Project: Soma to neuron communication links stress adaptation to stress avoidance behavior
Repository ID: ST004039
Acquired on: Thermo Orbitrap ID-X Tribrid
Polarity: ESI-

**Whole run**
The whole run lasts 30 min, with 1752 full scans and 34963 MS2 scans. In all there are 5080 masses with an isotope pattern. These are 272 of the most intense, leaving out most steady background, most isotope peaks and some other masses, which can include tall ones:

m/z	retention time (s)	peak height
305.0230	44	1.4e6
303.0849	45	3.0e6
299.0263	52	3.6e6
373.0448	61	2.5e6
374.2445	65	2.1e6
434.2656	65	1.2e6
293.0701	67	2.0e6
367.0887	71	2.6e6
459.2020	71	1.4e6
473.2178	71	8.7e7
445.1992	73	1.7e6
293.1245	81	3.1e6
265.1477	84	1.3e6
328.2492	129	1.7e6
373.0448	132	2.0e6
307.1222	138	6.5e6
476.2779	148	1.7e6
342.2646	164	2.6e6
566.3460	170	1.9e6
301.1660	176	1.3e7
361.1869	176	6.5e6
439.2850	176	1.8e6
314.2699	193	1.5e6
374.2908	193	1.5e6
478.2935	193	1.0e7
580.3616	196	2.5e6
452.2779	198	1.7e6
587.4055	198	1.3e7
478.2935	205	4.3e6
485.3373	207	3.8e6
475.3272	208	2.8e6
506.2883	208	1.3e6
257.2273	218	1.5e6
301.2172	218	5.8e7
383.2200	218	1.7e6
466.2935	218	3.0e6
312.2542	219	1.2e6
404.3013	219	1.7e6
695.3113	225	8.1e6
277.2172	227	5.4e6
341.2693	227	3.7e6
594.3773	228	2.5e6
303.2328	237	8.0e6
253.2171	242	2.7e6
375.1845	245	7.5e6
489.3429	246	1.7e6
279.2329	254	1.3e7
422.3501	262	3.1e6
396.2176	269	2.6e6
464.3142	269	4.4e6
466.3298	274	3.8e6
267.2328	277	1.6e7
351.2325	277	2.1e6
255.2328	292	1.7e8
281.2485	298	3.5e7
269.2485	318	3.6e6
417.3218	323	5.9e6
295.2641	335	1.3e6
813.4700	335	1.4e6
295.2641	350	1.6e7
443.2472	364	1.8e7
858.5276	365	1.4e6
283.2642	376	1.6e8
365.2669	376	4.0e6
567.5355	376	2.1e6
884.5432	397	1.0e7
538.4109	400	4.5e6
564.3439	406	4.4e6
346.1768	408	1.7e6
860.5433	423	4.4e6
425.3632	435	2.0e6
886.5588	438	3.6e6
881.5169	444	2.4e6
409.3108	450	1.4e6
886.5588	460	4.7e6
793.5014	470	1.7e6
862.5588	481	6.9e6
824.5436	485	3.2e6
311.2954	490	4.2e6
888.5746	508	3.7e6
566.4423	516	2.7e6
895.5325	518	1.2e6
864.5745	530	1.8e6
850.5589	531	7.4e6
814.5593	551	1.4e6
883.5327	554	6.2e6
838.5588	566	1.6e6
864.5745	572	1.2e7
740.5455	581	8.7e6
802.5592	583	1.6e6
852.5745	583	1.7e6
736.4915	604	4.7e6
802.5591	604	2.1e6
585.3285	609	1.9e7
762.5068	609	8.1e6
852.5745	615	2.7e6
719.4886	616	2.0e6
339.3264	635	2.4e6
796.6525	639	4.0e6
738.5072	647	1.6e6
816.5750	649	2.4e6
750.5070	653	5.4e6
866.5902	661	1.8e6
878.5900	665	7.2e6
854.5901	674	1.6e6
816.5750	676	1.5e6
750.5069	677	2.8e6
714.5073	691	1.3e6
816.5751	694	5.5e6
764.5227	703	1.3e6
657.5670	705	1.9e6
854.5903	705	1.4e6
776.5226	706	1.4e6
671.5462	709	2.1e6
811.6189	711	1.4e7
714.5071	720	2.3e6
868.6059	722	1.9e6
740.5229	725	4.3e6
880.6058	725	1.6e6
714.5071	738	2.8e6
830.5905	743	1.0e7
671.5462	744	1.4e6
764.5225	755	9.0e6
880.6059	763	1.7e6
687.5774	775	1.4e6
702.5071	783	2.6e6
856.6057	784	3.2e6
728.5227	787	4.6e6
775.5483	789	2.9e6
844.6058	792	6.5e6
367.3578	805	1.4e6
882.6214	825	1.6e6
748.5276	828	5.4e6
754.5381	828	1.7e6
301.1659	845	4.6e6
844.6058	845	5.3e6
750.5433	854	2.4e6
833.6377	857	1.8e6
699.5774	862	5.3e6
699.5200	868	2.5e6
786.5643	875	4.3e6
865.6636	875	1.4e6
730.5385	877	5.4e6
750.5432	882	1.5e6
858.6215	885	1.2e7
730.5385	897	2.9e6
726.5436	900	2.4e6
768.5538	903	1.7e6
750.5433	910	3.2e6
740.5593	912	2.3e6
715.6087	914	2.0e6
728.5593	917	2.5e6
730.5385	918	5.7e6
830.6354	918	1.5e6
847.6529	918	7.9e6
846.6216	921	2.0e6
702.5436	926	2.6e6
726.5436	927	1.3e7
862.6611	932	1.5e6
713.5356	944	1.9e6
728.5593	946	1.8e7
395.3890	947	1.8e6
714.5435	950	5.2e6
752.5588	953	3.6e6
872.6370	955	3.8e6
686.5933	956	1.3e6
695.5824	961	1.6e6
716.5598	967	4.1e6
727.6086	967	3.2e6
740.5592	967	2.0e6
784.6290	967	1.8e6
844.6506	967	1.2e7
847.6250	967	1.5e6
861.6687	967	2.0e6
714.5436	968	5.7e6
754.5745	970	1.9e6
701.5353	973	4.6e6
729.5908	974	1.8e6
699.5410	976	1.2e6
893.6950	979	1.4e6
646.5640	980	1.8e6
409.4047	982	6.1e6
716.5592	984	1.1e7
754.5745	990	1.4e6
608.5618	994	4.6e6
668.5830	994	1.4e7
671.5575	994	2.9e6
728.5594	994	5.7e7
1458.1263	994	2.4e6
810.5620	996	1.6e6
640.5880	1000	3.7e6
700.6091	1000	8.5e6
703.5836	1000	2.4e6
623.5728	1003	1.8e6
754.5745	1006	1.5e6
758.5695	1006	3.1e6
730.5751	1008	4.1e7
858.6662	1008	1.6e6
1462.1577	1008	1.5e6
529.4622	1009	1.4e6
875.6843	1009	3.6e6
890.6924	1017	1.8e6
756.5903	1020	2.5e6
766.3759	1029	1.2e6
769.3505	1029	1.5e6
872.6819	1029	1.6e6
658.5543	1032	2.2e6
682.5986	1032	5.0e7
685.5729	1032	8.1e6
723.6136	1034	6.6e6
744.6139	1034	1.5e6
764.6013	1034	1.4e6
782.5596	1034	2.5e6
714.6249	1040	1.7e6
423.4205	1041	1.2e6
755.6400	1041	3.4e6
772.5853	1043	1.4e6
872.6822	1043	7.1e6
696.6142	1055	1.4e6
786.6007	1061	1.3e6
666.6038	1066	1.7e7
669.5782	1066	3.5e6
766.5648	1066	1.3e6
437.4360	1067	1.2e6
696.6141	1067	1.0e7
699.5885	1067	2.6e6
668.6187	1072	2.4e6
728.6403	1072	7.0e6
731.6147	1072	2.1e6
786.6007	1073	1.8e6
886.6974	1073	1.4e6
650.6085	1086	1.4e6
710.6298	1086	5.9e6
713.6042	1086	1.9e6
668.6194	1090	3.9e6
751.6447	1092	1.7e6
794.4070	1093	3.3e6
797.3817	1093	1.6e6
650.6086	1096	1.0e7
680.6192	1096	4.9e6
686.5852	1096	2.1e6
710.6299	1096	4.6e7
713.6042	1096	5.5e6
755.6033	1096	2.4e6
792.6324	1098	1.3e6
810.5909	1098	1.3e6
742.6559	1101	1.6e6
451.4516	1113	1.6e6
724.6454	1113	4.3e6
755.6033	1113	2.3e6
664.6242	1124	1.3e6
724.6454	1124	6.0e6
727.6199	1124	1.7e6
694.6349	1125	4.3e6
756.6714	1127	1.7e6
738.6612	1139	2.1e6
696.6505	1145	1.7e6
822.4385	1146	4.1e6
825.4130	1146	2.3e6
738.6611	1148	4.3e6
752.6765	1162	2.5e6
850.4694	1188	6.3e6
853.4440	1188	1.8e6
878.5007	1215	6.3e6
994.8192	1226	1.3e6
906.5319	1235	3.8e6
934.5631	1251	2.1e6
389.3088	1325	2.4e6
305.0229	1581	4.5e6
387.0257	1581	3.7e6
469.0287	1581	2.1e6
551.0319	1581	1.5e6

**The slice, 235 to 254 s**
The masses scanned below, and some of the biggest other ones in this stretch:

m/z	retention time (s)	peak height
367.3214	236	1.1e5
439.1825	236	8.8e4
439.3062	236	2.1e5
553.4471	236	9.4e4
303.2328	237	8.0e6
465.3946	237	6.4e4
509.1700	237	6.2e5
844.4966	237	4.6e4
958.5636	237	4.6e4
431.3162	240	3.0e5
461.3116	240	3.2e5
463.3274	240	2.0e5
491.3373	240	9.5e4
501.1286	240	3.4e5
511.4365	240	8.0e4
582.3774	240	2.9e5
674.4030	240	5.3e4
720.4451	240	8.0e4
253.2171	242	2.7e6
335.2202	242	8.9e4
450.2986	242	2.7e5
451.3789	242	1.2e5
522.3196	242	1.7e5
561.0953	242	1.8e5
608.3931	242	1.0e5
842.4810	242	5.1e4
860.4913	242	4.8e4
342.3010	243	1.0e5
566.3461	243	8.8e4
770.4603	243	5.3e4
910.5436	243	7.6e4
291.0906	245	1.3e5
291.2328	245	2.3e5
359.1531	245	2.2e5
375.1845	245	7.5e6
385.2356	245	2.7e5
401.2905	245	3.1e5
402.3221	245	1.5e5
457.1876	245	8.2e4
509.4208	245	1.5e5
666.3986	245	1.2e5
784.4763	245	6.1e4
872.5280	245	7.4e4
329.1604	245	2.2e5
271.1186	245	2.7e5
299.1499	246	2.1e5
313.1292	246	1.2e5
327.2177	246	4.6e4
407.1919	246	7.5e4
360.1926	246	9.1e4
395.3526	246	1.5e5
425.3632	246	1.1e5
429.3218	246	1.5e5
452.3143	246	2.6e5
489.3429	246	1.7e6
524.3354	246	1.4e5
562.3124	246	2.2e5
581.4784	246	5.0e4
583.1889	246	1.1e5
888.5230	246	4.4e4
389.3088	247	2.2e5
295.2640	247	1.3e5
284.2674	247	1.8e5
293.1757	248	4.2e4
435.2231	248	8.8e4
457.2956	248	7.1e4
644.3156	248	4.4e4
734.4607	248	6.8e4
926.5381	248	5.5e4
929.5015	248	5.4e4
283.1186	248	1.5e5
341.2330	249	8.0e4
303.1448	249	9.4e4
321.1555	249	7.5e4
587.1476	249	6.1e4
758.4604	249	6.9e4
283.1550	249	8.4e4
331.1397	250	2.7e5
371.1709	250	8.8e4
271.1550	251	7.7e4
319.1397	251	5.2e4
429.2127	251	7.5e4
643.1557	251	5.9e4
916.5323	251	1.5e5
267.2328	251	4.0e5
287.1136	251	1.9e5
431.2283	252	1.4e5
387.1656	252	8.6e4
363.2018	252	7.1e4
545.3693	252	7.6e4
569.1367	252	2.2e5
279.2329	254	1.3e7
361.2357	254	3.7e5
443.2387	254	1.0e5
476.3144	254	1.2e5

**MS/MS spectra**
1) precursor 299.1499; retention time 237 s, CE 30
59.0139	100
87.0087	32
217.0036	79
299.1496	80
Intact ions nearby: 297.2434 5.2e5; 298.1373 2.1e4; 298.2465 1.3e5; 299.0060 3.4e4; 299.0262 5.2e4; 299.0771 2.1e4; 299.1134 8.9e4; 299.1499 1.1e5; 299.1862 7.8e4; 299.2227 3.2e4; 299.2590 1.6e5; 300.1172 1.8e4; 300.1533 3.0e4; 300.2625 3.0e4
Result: Tentative composition C15H23O6-. This ion alone may not settle the call. (p = 0.87) The spectrum may be mixed.
Fragment ions: 59.0139 C2H3O2-; 87.0087 C3H3O3-; 299.1496 precursor

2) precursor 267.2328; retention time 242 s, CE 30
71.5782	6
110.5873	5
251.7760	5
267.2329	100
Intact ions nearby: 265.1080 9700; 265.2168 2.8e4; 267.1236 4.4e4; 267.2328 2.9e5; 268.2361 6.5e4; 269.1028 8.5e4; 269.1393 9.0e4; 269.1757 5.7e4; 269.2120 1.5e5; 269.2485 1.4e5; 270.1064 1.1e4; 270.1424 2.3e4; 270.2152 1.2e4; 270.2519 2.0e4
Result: Ion formula C17H31O2-; adduct and structure open. This scan alone may not settle the call.

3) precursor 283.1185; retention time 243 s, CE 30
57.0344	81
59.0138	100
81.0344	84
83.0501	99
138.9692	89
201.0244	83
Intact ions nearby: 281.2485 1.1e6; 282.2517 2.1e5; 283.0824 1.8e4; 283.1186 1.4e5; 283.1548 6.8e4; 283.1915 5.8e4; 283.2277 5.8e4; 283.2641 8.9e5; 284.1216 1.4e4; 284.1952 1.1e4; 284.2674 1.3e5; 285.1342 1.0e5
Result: Ion formula C14H19O6-; adduct and structure open. This scan alone may not settle the call. (p = 0.90) The spectrum may be mixed.
Fragment ions: 57.0344 C3H5O-; 59.0138 C2H3O2-; 81.0344 C5H5O-; 83.0501 C5H7O-

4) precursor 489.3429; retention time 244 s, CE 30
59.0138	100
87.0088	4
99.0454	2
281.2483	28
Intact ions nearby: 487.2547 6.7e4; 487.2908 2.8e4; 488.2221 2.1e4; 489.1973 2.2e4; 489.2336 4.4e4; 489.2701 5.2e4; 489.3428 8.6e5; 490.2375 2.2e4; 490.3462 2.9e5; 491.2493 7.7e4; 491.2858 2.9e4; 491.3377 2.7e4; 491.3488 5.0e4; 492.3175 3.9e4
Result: Tentative composition C26H49O8-. This scan alone may not settle the call. (p = 0.77).
Fragment ions: 59.0138 C2H3O2-; 87.0088 C3H3O3-; 281.2483 C18H33O2-

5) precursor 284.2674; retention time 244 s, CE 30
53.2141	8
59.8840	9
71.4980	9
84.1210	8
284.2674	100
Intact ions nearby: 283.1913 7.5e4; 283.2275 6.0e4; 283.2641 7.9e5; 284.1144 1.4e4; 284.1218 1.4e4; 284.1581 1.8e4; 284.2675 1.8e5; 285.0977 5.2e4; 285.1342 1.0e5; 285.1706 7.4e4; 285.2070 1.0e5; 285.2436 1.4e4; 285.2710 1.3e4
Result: Ion formula C18H35O2-; adduct and structure open. The selected precursor is its M+1 isotope peak.

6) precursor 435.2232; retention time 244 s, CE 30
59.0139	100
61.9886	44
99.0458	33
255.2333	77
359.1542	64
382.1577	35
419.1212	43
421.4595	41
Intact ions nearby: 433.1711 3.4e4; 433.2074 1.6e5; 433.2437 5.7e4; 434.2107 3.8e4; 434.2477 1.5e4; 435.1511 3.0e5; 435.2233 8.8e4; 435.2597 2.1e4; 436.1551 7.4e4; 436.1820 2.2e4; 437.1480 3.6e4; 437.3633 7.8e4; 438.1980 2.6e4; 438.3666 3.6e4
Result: Ion formula C20H35O10-; adduct and structure open. This scan alone may not settle the call. The spectrum may be mixed.

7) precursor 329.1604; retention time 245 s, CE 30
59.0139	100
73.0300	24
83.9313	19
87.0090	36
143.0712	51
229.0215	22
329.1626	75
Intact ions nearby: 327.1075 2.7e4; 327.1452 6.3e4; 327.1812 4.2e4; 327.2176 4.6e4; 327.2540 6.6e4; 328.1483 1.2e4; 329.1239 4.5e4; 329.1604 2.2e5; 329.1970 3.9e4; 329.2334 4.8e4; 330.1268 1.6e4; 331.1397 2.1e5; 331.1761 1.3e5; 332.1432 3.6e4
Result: Tentative formulas, best first: C16H25O7- 0.63. Assuming C16H25O7-: assigned product ions: 143.0712 C7H11O3-, 87.0090 C3H3O3-, 73.0300 C3H5O2-, 59.0139 C2H3O2-. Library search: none.

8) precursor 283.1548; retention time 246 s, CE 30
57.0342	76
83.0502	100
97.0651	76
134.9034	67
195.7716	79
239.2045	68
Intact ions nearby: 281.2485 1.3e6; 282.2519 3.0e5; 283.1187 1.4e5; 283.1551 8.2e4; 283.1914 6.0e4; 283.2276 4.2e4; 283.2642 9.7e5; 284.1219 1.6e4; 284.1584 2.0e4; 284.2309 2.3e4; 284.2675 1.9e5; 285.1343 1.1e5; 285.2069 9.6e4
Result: Ion formula C15H23O5-; adduct and structure open. This scan alone may not settle the call. (p = 0.95) The spectrum may be mixed.
Fragment ions: 57.0342 C3H5O-; 83.0502 C5H7O-; 97.0651 C6H9O-

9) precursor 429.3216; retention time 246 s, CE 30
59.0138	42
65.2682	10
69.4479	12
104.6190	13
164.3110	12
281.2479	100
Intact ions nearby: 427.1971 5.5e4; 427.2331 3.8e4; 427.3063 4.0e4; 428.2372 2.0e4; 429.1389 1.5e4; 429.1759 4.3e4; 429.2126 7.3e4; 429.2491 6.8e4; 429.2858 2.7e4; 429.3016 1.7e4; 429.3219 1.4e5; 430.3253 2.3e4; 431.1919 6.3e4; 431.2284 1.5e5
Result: Tentative composition C24H45O6-. This scan alone may not settle the call. (p = 0.86) The spectrum may be mixed.
Fragment ions: 59.0138 C2H3O2-; 281.2479 C18H33O2-

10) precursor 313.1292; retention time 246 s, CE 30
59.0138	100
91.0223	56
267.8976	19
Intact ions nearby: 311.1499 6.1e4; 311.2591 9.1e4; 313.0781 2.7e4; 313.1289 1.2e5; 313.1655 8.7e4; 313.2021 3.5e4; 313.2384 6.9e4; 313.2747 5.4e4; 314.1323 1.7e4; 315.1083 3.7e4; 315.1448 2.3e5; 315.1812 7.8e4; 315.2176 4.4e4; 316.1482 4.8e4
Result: Tentative composition C15H21O7-. This ion alone may not settle the call. (p = 0.87) The spectrum may be mixed.
Fragment ions: 59.0138 C2H3O2-

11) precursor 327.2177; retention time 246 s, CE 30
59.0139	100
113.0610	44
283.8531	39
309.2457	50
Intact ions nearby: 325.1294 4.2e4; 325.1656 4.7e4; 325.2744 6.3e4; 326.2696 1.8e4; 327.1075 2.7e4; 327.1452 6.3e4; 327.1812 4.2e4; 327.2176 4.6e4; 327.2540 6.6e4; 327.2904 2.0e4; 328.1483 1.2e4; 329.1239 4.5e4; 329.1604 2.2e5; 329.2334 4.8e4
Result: Tentative composition C18H31O5-. This scan alone may not settle the call. (p = 0.82) The spectrum may be mixed.
Fragment ions: 59.0139 C2H3O2-; 113.0610 C6H9O2-

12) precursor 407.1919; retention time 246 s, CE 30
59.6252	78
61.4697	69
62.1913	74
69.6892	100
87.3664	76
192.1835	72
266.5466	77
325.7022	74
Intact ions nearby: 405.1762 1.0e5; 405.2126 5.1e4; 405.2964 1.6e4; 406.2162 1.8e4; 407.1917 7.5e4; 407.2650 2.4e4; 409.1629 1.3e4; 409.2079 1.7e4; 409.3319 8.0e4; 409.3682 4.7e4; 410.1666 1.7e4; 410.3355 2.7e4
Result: Tentative composition C18H31O10-. This scan alone may not settle the call. Much of the strong signal is not assigned to this ion.

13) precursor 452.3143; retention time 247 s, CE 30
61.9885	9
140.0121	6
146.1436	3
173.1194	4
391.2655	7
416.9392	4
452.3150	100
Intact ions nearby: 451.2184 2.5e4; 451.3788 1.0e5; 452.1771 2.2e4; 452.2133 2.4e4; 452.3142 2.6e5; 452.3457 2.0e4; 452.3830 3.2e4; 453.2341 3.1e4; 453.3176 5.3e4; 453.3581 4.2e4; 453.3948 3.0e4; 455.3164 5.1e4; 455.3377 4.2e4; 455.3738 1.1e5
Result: Tentative composition C22H47NO6P-.

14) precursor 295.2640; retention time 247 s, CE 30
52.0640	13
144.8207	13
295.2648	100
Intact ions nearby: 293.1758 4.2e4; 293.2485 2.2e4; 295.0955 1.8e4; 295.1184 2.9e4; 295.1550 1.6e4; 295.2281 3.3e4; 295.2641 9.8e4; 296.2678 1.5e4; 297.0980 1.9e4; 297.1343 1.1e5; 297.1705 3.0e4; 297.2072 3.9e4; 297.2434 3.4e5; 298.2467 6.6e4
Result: Tentative composition C19H35O2-. This scan alone may not settle the call.

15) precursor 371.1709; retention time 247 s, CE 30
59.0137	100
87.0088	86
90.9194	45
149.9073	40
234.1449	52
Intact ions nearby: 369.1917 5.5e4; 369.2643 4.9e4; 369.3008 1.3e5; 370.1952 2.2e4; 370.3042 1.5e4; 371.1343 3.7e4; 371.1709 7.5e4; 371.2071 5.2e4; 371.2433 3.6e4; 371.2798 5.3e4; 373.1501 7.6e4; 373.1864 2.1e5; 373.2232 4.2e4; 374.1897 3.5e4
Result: Tentative composition C18H27O8-. This scan alone may not settle the call. (p = 0.84) The spectrum may be mixed.
Fragment ions: 59.0137 C2H3O2-; 87.0088 C3H3O3-

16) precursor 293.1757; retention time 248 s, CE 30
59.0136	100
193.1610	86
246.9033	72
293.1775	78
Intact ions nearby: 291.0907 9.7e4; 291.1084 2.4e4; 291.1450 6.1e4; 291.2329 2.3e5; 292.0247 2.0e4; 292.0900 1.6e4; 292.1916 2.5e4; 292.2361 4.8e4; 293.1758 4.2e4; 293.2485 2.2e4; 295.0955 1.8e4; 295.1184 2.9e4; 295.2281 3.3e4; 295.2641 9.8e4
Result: Ion formula C17H25O4-; adduct and structure open.

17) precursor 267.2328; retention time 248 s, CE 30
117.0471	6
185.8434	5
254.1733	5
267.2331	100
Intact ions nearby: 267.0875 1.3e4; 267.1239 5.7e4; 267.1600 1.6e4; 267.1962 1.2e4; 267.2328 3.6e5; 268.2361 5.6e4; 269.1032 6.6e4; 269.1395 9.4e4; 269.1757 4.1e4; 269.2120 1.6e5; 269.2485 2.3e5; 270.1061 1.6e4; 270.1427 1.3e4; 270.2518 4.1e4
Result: Ion formula C17H31O2-; adduct and structure open. This scan alone may not settle the call.

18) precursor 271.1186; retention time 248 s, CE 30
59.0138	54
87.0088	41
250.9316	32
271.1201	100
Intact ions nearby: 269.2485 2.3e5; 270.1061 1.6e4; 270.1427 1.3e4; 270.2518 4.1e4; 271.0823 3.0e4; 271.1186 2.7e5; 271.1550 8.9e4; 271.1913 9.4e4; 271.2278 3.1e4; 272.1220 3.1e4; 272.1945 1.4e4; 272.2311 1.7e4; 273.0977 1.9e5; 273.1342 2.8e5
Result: Tentative composition C13H19O6-. (p = 0.65).
Fragment ions: 59.0138 C2H3O2-; 87.0088 C3H3O3-; 271.1201 precursor

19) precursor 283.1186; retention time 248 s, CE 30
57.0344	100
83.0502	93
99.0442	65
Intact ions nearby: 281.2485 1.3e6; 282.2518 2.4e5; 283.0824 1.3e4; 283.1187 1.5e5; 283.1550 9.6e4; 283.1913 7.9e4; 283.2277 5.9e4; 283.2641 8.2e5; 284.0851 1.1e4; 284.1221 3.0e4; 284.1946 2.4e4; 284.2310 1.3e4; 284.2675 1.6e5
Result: Ion formula C14H19O6-; adduct and structure open. This scan alone may not settle the call. (p = 0.94) The spectrum may be mixed.
Fragment ions: 57.0344 C3H5O-; 83.0502 C5H7O-; 99.0442 C5H7O2-

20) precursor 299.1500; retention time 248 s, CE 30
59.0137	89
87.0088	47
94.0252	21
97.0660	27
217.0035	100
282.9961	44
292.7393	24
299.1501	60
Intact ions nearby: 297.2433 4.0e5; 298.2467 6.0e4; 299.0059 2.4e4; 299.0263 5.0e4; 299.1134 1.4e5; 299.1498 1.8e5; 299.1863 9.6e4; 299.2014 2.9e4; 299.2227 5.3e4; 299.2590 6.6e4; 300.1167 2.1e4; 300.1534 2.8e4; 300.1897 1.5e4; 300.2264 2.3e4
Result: Tentative composition C15H23O6-. This scan alone may not settle the call. The spectrum may be mixed.

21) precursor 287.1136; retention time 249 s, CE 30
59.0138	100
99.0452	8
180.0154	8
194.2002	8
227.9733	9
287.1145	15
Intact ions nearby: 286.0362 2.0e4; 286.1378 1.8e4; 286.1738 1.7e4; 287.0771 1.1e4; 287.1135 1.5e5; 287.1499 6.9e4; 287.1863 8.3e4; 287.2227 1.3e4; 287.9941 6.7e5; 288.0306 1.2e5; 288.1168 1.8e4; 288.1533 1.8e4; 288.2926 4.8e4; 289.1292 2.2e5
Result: Ion formula C13H19O7-; adduct and structure open. This scan alone may not settle the call. (p = 0.92) The spectrum may be mixed.
Fragment ions: 59.0138 C2H3O2-; 99.0452 C5H7O2-; 287.1145 precursor

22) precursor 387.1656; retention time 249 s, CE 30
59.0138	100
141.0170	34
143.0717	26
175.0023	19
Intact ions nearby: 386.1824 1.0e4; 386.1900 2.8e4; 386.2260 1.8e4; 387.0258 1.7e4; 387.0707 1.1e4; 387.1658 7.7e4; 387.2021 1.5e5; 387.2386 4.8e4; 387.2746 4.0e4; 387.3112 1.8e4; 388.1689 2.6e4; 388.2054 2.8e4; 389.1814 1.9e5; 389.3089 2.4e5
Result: Tentative composition C18H27O9-. (p = 0.87) The spectrum may be mixed.
Fragment ions: 59.0138 C2H3O2-; 143.0717 C7H11O3-

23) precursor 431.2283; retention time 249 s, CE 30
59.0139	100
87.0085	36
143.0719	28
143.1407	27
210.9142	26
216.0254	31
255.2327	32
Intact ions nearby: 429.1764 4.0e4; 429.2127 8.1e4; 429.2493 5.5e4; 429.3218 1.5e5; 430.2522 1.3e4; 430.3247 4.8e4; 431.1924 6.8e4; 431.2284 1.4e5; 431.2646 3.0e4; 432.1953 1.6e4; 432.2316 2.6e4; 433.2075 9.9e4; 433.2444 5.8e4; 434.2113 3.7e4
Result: Ion formula C21H35O9-; adduct and structure open. This scan alone may not settle the call. (p = 0.93).
Fragment ions: 59.0139 C2H3O2-; 87.0085 C3H3O3-; 143.0719 C7H11O3-; 255.2327 C16H31O2-

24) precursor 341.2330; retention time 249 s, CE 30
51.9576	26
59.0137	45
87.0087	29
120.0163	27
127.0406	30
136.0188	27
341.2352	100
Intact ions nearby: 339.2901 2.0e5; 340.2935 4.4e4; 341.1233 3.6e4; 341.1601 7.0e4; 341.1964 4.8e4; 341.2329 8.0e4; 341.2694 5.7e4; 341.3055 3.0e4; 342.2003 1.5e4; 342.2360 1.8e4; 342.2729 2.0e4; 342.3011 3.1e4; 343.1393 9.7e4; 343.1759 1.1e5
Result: Tentative composition C19H33O5-. (p = 0.65) The spectrum may be mixed.
Fragment ions: 59.0137 C2H3O2-; 87.0087 C3H3O3-; 127.0406 C6H7O3-; 341.2352 precursor

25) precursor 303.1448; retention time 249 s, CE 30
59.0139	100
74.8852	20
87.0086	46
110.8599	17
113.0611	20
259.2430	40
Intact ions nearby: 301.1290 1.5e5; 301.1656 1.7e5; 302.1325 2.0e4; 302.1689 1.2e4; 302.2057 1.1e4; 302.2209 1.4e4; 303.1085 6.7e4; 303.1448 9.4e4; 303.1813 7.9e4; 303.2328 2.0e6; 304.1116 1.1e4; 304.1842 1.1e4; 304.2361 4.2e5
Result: Tentative composition C14H23O7-. This scan alone may not settle the call. (p = 0.85) The spectrum may be mixed.
Fragment ions: 59.0139 C2H3O2-; 87.0086 C3H3O3-; 113.0611 C6H9O2-

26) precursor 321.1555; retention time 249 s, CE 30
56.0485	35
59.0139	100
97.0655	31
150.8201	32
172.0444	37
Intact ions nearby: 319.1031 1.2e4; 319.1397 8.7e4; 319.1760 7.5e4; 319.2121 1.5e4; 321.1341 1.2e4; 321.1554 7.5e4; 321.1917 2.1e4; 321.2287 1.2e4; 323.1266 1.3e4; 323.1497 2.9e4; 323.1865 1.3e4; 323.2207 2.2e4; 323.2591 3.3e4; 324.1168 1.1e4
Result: Tentative composition C14H25O8-. This scan alone may not settle the call. (p = 0.84).
Fragment ions: 59.0139 C2H3O2-; 97.0655 C6H9O-

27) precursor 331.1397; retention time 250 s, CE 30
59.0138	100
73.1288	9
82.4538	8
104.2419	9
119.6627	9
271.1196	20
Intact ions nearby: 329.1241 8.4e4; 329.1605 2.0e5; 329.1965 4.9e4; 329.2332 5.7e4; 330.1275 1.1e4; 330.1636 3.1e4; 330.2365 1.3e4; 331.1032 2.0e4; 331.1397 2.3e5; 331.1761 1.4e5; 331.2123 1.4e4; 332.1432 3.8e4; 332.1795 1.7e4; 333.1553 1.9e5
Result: Ion formula C15H23O8-; adduct and structure open. (p = 0.98).
Fragment ions: 59.0138 C2H3O2-; 271.1196 C13H19O6- (C2H4O2 lost)

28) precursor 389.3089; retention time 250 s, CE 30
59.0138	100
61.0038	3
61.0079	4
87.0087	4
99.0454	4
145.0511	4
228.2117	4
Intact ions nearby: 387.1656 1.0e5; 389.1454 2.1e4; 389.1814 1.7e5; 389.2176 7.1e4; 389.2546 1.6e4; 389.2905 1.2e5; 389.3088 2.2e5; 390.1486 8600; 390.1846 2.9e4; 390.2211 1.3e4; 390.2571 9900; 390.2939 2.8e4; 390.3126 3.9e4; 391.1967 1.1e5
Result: Tentative formulas, best first: C22H45O3S- 0.34. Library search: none. The spectrum may be mixed.

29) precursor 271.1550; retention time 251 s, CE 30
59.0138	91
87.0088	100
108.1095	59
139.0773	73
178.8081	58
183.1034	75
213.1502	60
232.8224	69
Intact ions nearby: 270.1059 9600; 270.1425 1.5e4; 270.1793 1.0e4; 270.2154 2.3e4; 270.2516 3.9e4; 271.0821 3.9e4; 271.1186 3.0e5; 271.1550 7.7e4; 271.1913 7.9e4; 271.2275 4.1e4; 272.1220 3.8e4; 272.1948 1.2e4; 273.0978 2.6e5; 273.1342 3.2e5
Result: Tentative composition C14H23O5-. (p = 0.83) The spectrum may be mixed.
Fragment ions: 59.0138 C2H3O2-; 87.0088 C3H3O3-; 139.0773 C8H11O2-; 183.1034 C10H15O3- (C4H8O2 lost); 213.1502 C12H21O3- (C2H2O2 lost)

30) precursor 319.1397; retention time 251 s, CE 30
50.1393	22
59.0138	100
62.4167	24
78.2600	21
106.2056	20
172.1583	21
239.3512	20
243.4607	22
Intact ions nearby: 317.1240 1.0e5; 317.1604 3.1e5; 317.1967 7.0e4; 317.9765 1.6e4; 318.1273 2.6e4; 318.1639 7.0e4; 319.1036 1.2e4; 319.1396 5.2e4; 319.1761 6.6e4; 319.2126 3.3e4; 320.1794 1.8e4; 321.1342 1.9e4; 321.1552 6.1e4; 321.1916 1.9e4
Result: Tentative composition C14H23O8-. This ion alone may not settle the call. Much of the strong signal is not assigned to this ion. The spectrum may be mixed.

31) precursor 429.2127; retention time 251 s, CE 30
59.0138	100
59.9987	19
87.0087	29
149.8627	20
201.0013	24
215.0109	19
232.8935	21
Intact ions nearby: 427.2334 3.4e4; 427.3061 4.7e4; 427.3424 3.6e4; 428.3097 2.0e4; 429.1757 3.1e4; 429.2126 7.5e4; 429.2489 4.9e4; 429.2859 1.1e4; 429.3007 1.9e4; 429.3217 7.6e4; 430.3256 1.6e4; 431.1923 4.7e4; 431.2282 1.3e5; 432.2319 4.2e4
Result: Tentative composition C21H33O9-. This scan alone may not settle the call. (p = 0.75) The spectrum may be mixed.
Fragment ions: 59.0138 C2H3O2-; 87.0087 C3H3O3-

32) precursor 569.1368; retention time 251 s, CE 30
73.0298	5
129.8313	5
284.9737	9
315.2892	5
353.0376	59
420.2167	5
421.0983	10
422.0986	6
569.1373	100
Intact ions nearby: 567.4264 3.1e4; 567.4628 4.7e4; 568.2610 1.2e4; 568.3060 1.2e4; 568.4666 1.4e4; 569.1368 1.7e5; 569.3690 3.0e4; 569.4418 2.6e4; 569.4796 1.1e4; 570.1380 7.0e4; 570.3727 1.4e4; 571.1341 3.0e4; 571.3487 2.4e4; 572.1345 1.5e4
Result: Tentative formulas, best first: C22H25N4O14- 0.09. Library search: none.

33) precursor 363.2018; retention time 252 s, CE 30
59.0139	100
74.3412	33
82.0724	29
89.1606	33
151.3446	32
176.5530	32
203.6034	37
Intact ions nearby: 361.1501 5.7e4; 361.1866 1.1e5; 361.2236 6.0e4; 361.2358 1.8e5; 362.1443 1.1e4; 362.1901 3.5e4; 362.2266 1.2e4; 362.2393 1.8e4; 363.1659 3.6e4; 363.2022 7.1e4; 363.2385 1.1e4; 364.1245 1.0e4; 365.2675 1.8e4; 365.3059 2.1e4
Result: Ion formula C17H31O8-; adduct and structure open. This scan alone may not settle the call. Much of the strong signal is not assigned to this ion.

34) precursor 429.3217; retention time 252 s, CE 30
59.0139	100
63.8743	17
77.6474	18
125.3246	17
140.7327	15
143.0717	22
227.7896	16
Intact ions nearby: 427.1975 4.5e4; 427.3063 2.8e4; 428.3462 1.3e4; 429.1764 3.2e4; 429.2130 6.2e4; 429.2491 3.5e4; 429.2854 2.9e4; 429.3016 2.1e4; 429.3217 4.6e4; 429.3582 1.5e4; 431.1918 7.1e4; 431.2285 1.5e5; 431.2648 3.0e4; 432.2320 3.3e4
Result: Tentative composition C24H45O6-. (p = 0.87) The spectrum may be mixed.
Fragment ions: 59.0139 C2H3O2-; 143.0717 C7H11O3-

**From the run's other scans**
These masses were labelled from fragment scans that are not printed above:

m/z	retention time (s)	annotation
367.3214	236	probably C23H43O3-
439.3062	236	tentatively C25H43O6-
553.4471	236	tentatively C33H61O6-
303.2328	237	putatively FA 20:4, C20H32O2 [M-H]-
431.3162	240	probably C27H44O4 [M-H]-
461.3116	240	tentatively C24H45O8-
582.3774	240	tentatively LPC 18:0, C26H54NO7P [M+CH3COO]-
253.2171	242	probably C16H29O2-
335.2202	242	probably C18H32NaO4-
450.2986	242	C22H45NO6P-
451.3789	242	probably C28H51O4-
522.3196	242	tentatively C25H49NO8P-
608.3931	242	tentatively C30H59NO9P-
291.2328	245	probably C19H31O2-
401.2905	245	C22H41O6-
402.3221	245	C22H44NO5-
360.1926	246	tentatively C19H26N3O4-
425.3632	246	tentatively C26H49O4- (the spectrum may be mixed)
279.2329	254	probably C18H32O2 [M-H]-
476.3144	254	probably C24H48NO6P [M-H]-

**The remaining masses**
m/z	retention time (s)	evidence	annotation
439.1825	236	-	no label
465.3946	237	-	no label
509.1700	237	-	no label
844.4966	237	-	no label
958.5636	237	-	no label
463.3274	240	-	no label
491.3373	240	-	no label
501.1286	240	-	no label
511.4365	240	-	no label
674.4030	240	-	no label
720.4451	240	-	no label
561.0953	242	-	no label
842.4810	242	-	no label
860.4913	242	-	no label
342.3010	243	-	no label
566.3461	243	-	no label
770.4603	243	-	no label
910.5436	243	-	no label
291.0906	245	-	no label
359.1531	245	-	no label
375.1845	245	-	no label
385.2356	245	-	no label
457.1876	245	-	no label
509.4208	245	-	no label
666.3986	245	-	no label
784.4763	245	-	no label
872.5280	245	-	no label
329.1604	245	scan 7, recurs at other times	no label (perhaps background, or a peak's tail)
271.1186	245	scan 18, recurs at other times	tentatively C13H19O6- (perhaps background, or a peak's tail)
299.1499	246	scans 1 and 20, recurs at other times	tentatively C15H23O6- (the spectrum may be mixed) (perhaps background, or a peak's tail)
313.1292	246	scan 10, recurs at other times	tentatively C15H21O7- (the spectrum may be mixed) (perhaps background, or a peak's tail)
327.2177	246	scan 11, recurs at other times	tentatively C18H31O5- (the spectrum may be mixed) (perhaps background, or a peak's tail)
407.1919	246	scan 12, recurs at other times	tentatively C18H31O10- (the spectrum may be mixed) (perhaps background, or a peak's tail)
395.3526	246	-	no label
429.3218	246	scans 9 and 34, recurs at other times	tentatively C24H45O6- (the spectrum may be mixed) (perhaps background, or a peak's tail)
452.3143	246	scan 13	tentatively C22H47NO6P-
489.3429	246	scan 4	tentatively C26H49O8-
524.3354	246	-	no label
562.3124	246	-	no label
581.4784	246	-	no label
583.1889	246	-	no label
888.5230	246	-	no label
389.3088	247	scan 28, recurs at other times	no label (perhaps background, or a peak's tail)
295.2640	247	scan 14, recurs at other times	tentatively C19H35O2- (perhaps background, or a peak's tail)
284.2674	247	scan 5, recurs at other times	perhaps an isotope peak of C18H35O2- (perhaps background, or a peak's tail)
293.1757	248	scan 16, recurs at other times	probably C17H25O4- (perhaps background, or a peak's tail)
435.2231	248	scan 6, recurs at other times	probably C20H35O10- (the spectrum may be mixed) (perhaps background, or a peak's tail)
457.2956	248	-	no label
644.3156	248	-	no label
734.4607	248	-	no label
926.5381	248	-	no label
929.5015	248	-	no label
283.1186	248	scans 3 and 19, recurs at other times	probably C14H19O6- (the spectrum may be mixed) (perhaps background, or a peak's tail)
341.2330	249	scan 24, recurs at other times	tentatively C19H33O5- (the spectrum may be mixed) (perhaps background, or a peak's tail)
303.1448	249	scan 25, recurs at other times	tentatively C14H23O7- (the spectrum may be mixed) (perhaps background, or a peak's tail)
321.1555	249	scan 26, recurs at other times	tentatively C14H25O8- (perhaps background, or a peak's tail)
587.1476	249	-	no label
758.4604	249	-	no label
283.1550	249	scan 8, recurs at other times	probably C15H23O5- (the spectrum may be mixed) (perhaps background, or a peak's tail)
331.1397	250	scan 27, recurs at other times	C15H23O8- (perhaps background, or a peak's tail)
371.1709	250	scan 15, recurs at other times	tentatively C18H27O8- (the spectrum may be mixed) (perhaps background, or a peak's tail)
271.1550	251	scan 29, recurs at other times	tentatively C14H23O5- (the spectrum may be mixed) (perhaps background, or a peak's tail)
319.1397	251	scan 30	tentatively C14H23O8- (the spectrum may be mixed)
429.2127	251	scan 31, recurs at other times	tentatively C21H33O9- (the spectrum may be mixed) (perhaps background, or a peak's tail)
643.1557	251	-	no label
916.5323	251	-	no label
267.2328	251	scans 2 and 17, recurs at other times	probably C17H31O2- (perhaps background, or a peak's tail)
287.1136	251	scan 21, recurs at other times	probably C13H19O7- (the spectrum may be mixed) (perhaps background, or a peak's tail)
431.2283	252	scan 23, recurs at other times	probably C21H35O9- (perhaps background, or a peak's tail)
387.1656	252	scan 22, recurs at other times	tentatively C18H27O9- (the spectrum may be mixed) (perhaps background, or a peak's tail)
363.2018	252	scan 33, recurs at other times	probably C17H31O8- (the spectrum may be mixed) (perhaps background, or a peak's tail)
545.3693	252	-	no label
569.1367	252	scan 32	no label
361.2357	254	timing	probably [M-H+CH3COONa]- of the molecule that gives 279.2329 (C18H32O2)
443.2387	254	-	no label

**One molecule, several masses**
- At 254 s, 2 masses probably come from one molecule, C18H32O2: 279.2329 [M-H]- and 361.2357 [M-H+CH3COONa]-.